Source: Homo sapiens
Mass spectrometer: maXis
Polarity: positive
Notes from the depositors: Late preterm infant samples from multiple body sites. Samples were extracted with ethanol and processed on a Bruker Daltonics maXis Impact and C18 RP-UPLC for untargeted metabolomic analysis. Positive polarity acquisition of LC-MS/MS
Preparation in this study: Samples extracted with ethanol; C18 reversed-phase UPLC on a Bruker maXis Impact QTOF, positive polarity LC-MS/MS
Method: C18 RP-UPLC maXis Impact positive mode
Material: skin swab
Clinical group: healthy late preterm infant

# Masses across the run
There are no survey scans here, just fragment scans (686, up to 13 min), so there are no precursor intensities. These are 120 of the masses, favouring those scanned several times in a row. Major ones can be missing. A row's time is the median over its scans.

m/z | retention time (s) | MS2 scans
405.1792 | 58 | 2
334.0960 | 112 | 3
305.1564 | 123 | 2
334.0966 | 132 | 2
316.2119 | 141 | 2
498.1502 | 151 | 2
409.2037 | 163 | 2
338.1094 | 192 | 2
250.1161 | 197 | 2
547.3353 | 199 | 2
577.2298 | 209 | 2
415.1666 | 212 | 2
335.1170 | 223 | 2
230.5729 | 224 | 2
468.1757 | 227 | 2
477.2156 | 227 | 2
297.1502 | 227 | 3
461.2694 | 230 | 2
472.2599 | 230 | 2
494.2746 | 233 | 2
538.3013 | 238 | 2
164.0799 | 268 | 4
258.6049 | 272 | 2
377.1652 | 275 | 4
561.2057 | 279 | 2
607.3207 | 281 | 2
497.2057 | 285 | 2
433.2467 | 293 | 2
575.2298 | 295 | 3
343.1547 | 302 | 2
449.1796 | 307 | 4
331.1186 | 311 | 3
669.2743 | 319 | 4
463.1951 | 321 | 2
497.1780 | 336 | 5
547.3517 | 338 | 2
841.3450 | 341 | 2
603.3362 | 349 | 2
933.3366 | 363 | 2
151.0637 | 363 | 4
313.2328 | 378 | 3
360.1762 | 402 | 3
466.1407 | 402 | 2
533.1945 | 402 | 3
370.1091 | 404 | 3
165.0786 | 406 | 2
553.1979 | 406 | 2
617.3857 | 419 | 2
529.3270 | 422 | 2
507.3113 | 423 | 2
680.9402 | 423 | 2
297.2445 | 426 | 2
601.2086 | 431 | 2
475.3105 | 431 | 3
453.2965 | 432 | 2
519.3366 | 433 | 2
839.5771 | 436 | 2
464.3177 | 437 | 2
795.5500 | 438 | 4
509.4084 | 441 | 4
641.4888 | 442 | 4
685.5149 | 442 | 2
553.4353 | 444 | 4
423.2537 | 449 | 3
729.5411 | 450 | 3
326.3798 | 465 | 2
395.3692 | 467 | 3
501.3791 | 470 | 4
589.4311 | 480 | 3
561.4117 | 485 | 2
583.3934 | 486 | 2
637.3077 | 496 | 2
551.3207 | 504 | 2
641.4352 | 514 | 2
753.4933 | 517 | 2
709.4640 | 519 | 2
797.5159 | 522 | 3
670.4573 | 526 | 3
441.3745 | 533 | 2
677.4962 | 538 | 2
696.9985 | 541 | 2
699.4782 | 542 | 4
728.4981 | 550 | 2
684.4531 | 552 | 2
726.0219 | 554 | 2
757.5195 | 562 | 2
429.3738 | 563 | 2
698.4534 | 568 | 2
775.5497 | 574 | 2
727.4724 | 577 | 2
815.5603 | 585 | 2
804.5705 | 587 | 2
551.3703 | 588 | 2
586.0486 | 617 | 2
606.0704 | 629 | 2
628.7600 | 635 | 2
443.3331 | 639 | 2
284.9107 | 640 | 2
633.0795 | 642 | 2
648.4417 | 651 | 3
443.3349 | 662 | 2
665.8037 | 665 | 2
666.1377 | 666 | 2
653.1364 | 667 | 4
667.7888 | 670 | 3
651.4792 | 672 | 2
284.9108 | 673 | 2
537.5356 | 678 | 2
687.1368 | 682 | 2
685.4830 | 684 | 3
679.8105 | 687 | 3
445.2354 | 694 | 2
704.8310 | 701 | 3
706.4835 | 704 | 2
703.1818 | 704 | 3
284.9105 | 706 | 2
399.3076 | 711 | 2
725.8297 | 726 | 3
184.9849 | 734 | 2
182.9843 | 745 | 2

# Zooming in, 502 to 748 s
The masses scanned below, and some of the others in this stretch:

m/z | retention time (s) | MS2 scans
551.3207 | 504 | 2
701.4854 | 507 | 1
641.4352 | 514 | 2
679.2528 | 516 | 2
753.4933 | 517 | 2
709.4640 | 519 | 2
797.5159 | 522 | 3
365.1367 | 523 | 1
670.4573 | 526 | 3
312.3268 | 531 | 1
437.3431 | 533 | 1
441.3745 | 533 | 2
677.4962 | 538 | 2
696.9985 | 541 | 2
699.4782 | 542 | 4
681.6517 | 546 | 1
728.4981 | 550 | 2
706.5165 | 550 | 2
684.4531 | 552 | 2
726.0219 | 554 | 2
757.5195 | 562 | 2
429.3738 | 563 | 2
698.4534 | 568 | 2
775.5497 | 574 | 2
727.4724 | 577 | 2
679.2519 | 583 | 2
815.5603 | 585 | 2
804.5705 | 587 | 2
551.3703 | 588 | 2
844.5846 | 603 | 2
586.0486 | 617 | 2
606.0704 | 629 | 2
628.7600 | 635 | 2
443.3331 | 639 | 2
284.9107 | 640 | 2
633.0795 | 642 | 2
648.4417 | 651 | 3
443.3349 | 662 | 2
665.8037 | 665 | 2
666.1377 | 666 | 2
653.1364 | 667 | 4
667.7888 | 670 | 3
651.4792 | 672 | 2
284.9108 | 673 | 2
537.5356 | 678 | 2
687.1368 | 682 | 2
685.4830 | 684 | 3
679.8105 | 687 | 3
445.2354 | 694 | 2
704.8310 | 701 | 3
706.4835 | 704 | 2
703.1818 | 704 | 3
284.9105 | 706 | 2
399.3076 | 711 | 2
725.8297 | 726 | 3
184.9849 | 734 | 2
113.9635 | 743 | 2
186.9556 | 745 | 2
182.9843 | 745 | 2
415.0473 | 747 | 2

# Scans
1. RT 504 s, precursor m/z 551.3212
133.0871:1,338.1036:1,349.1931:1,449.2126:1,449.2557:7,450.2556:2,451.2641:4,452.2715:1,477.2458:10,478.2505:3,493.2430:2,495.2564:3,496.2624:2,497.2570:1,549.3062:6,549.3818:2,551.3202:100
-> Ion formula probably C28H48NaO9+. Another ion of the same compound would help confirm this. Confidence 0.58.
Assigned peaks: 133.0871 C6H13O3+; 449.2126 C22H34NaO8+; 451.2641 C23H40NaO7+; 477.2458 C24H38NaO8+ (C4H10O lost); 493.2430 C24H38NaO9+ (C4H10 lost); 495.2564 C24H40NaO9+ (C4H8 lost); 551.3202 C28H48NaO9+ (precursor)

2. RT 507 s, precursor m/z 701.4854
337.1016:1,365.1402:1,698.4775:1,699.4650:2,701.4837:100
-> Ion formula probably C36H70NaO11+. This scan alone may not settle the call.

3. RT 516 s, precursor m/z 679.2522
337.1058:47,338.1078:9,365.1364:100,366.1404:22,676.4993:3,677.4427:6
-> Tentative formulas, best first: C40H39O10+ 0.17. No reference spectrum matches.

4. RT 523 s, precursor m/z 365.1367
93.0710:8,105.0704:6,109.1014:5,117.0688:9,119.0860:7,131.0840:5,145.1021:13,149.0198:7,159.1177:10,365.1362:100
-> Ion formula probably C20H22NaO5+. This scan alone may not settle the call. Confidence 0.81.
Assigned peaks: 93.0710 C7H9+; 105.0704 C8H9+; 109.1014 C8H13+; 119.0860 C9H11+; 145.1021 C11H13+; 149.0198 C6H6NaO3+; 159.1177 C12H15+; 365.1362 C20H22NaO5+ (precursor)

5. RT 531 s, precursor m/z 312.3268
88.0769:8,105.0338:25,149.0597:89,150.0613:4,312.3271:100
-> The ion is C20H42NO+. This scan alone may not settle the call.

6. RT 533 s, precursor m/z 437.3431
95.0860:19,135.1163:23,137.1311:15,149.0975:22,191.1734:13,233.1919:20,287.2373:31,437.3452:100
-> Ion formula probably C30H45O2+. Confidence 0.83.
Assigned peaks: 95.0860 C7H11+; 135.1163 C10H15+; 137.1311 C10H17+; 149.0975 C10H13O+; 233.1919 C16H25O+; 287.2373 C20H31O+; 437.3452 C30H45O2+ (precursor)

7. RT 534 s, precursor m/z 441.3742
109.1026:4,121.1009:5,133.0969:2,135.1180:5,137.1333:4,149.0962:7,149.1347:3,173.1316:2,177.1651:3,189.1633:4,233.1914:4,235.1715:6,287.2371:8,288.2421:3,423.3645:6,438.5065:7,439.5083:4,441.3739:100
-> Likely formula C30H48O2 ([M+H]+, ion C30H49O2+). This scan alone may not settle the call. Confidence 0.71.
Ranked candidates for C30H48O2 [M+H]+: 12% 11-oxo-alpha-amyrin, CC1CCC2(C)CCC3(C)C(=CC(=O)C4C5(C)CCC(O)C(C)(C)C5CCC43C)C2C1C; 10% 11-oxo-beta-amyrin, CC1(C)CCC2(C)CCC3(C)C(=CC(=O)C4C5(C)CCC(O)C(C)(C)C5CCC43C)C2C1; 78% none of these
Assigned peaks: 109.1026 C8H13+; 121.1009 C9H13+; 135.1180 C10H15+; 137.1333 C10H17+; 149.0962 C10H13O+; 173.1316 C13H17+; 177.1651 C13H21+; 189.1633 C14H21+; 233.1914 C16H25O+; 235.1715 C15H23O2+; 287.2371 C20H31O+; 423.3645 C30H47O+ (H2O lost); 441.3739 C30H49O2+ (precursor)

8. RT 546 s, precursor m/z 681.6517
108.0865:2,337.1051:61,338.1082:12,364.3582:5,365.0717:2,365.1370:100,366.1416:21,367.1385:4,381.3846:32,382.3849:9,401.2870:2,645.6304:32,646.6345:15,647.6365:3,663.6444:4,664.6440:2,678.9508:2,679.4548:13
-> The ion is C42H85N2O4+. This scan alone may not settle the call. Much of the strong signal is not assigned to this ion.

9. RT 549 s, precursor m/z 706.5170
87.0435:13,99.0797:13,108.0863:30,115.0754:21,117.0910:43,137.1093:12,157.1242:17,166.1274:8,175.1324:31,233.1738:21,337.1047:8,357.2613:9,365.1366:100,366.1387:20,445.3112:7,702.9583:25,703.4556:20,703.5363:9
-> Ion formula probably C41H73NO6P+. Another ion of the same compound would help confirm this.

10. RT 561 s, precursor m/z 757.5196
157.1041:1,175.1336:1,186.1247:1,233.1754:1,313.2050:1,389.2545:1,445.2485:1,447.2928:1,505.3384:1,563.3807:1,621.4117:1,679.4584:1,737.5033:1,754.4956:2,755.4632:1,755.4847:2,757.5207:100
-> Ion formula probably C43H75NaO7P+. Another ion of the same compound would help confirm this.

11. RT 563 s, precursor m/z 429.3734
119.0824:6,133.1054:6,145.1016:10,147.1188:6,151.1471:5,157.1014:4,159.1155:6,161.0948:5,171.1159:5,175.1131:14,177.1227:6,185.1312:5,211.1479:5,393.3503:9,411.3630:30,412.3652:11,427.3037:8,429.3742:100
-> The ion is C29H49O2+. Confidence 0.98.
Ranked candidates for C29H48O2 [M+H]+: 29% CCC(CCC(C)C1CCC2C3C(=O)C=C4CC(O)CCC4(C)C3CCC12C)C(C)C; 17% 6alpha-hydroxystigmast-4-en-3-one, CCC(CCC(C)C1CCC2C3CC(O)C4=CC(=O)CCC4(C)C3CCC12C)C(C)C; 14% CCC(CCC(C)C1CCC2C3C(C=O)=C4CC(O)CCC4(C)C3CCC12C)C(C)C; 5% CC(C)CCCC(C)C1CCC2C3CC=C4C(C)(C)C(O)CCC4(C)C3C(=O)CC12C; 3% CCC(CC)CCCC(C)C1CCC2C3=CC=C4CC(O)CC(O)C4(C)C3CCC21C; 32% none of these
Assigned peaks: 145.1016 C11H13+; 147.1188 C11H15+; 151.1471 C11H19+; 157.1014 C12H13+; 159.1155 C12H15+; 161.0948 C11H13O+; 171.1159 C13H15+; 175.1131 C12H15O+; 185.1312 C14H17+; 211.1479 C16H19+; 393.3503 C29H45+ (2 H2O lost); 411.3630 C29H47O+ (H2O lost); 429.3742 C29H49O2+ (precursor)

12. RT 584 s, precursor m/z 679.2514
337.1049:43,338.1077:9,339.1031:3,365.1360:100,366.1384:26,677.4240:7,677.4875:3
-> Tentative formulas, best first: C40H39O10+ 0.10. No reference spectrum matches.

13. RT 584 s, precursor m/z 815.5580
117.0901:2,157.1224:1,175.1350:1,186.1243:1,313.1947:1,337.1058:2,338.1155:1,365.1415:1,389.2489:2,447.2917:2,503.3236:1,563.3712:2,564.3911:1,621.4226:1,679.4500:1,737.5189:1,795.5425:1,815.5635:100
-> Ion formula probably C46H81NaO8P+. Another ion of the same compound would help confirm this. Confidence 0.75.
Assigned peaks: 117.0901 C6H13O2+; 157.1224 C9H17O2+; 175.1350 C9H19O3+; 815.5635 C46H81NaO8P+ (precursor)

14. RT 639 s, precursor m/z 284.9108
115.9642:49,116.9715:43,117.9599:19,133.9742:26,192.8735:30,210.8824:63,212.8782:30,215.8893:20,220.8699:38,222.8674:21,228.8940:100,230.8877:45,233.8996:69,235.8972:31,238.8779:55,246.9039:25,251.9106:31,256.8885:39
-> Likely inorganic or metal-containing ion. Confidence 0.80.

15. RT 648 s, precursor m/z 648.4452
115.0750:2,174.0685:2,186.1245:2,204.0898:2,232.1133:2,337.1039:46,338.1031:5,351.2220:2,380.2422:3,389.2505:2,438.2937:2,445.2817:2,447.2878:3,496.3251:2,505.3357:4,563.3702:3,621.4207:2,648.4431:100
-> Tentative formulas, best first: C37H62NO8+ 0.10. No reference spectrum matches.

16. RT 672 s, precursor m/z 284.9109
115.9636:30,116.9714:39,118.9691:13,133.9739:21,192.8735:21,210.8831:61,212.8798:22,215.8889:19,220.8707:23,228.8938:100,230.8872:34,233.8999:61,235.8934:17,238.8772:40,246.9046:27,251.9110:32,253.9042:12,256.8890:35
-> Likely inorganic or metal-containing ion. Confidence 0.80.

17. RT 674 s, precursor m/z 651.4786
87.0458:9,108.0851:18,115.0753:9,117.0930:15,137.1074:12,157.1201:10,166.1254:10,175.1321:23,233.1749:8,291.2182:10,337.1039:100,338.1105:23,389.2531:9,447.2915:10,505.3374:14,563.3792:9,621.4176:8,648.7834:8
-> Small ions: 117.0930 C6H13O2+, 87.0458 C4H7O2+. Formula: undetermined. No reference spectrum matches.

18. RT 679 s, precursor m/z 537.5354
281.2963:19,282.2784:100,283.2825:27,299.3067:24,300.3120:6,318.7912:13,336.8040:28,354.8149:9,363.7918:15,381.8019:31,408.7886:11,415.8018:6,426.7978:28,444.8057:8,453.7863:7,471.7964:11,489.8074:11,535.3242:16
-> [M+H]+ of C34H68N2O2; a weak lead is N-[2-(hexadecanoylamino)ethyl]hexadecanamide, CCCCCCCCCCCCCCCC(=O)NCCNC(=O)CCCCCCCCCCCCCCC or something close to it. Much of the strong signal is not assigned to this ion.

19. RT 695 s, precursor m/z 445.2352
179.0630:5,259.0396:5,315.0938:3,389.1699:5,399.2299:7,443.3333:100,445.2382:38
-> Ion formula probably C20H39NaO7P+. This scan alone may not settle the call. Much of the strong signal is not assigned to this ion.

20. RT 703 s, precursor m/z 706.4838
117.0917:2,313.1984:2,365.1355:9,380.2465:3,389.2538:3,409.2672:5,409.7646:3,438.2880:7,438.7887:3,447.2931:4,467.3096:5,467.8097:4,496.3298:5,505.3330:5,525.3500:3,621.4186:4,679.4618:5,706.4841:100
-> Tentative formulas, best first: C40H69NO7P+ 0.17. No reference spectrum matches.

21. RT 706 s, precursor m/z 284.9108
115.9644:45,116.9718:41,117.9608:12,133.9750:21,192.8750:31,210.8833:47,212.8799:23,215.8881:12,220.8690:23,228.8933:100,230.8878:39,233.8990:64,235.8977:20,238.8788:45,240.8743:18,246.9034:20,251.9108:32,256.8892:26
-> Likely inorganic or metal-containing ion. Confidence 0.80.

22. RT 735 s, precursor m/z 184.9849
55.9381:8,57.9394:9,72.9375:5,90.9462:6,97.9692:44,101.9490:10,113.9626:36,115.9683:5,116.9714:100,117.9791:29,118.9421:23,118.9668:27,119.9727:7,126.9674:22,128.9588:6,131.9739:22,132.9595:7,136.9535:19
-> Likely inorganic or metal-containing ion. This scan alone may not settle the call. Confidence 0.77.

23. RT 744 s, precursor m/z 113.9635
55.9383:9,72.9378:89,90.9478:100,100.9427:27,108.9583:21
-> Likely inorganic or metal-containing ion. Confidence 0.80.

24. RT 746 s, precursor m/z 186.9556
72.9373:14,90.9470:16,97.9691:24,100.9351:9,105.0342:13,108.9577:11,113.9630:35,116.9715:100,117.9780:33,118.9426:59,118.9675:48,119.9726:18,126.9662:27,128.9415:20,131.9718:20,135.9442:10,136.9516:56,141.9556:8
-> Likely inorganic or metal-containing ion. Confidence 0.80.

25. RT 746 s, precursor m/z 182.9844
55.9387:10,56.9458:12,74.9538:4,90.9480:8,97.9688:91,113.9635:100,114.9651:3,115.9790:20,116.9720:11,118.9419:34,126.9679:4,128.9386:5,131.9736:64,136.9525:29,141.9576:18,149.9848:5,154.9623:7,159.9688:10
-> Likely inorganic or metal-containing ion. Confidence 0.80.

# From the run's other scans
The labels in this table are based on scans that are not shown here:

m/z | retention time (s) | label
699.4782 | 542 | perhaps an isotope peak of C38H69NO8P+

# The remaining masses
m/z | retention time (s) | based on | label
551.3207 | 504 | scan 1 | tentatively C28H48NaO9+
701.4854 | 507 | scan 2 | tentatively C36H70NaO11+
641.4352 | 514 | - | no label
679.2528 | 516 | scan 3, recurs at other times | no label (perhaps background, or a peak's tail)
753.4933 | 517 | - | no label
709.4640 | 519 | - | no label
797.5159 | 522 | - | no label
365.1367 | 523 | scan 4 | tentatively C20H22NaO5+
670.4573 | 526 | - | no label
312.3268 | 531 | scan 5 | probably C20H42NO+
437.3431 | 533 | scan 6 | tentatively C30H45O2+
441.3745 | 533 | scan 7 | probably C30H48O2 [M+H]+
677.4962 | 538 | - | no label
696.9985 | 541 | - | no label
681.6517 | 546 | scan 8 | probably C42H85N2O4+ (the spectrum may be mixed)
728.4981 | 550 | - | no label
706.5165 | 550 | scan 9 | tentatively C41H73NO6P+
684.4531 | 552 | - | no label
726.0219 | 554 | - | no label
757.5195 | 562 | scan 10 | tentatively C43H75NaO7P+
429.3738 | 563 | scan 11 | C29H49O2+
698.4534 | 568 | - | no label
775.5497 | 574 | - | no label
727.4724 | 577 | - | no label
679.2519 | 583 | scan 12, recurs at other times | no label (perhaps background, or a peak's tail)
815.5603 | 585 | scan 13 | tentatively C46H81NaO8P+
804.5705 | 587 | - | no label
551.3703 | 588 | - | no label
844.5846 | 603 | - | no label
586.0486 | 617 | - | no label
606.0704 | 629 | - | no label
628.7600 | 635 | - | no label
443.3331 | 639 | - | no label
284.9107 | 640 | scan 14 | probably an inorganic or metal-containing ion
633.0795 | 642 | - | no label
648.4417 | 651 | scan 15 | no label
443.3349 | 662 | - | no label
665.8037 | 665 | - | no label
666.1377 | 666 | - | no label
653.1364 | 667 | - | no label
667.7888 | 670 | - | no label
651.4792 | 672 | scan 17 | no label
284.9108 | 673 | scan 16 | probably an inorganic or metal-containing ion
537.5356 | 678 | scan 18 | tentatively N-[2-(hexadecanoylamino)ethyl]hexadecanamide or an isomer, C34H68N2O2 [M+H]+ (the spectrum may be mixed), usually a lab contaminant
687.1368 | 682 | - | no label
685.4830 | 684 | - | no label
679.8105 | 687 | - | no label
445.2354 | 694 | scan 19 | tentatively C20H39NaO7P+ (the spectrum may be mixed)
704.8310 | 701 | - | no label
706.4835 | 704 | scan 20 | no label
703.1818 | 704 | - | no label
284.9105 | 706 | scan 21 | probably an inorganic or metal-containing ion
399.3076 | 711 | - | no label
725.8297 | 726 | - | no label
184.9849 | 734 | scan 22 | probably an inorganic or metal-containing ion
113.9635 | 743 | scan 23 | probably an inorganic or metal-containing ion
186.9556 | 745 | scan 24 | probably an inorganic or metal-containing ion
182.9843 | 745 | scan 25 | probably an inorganic or metal-containing ion
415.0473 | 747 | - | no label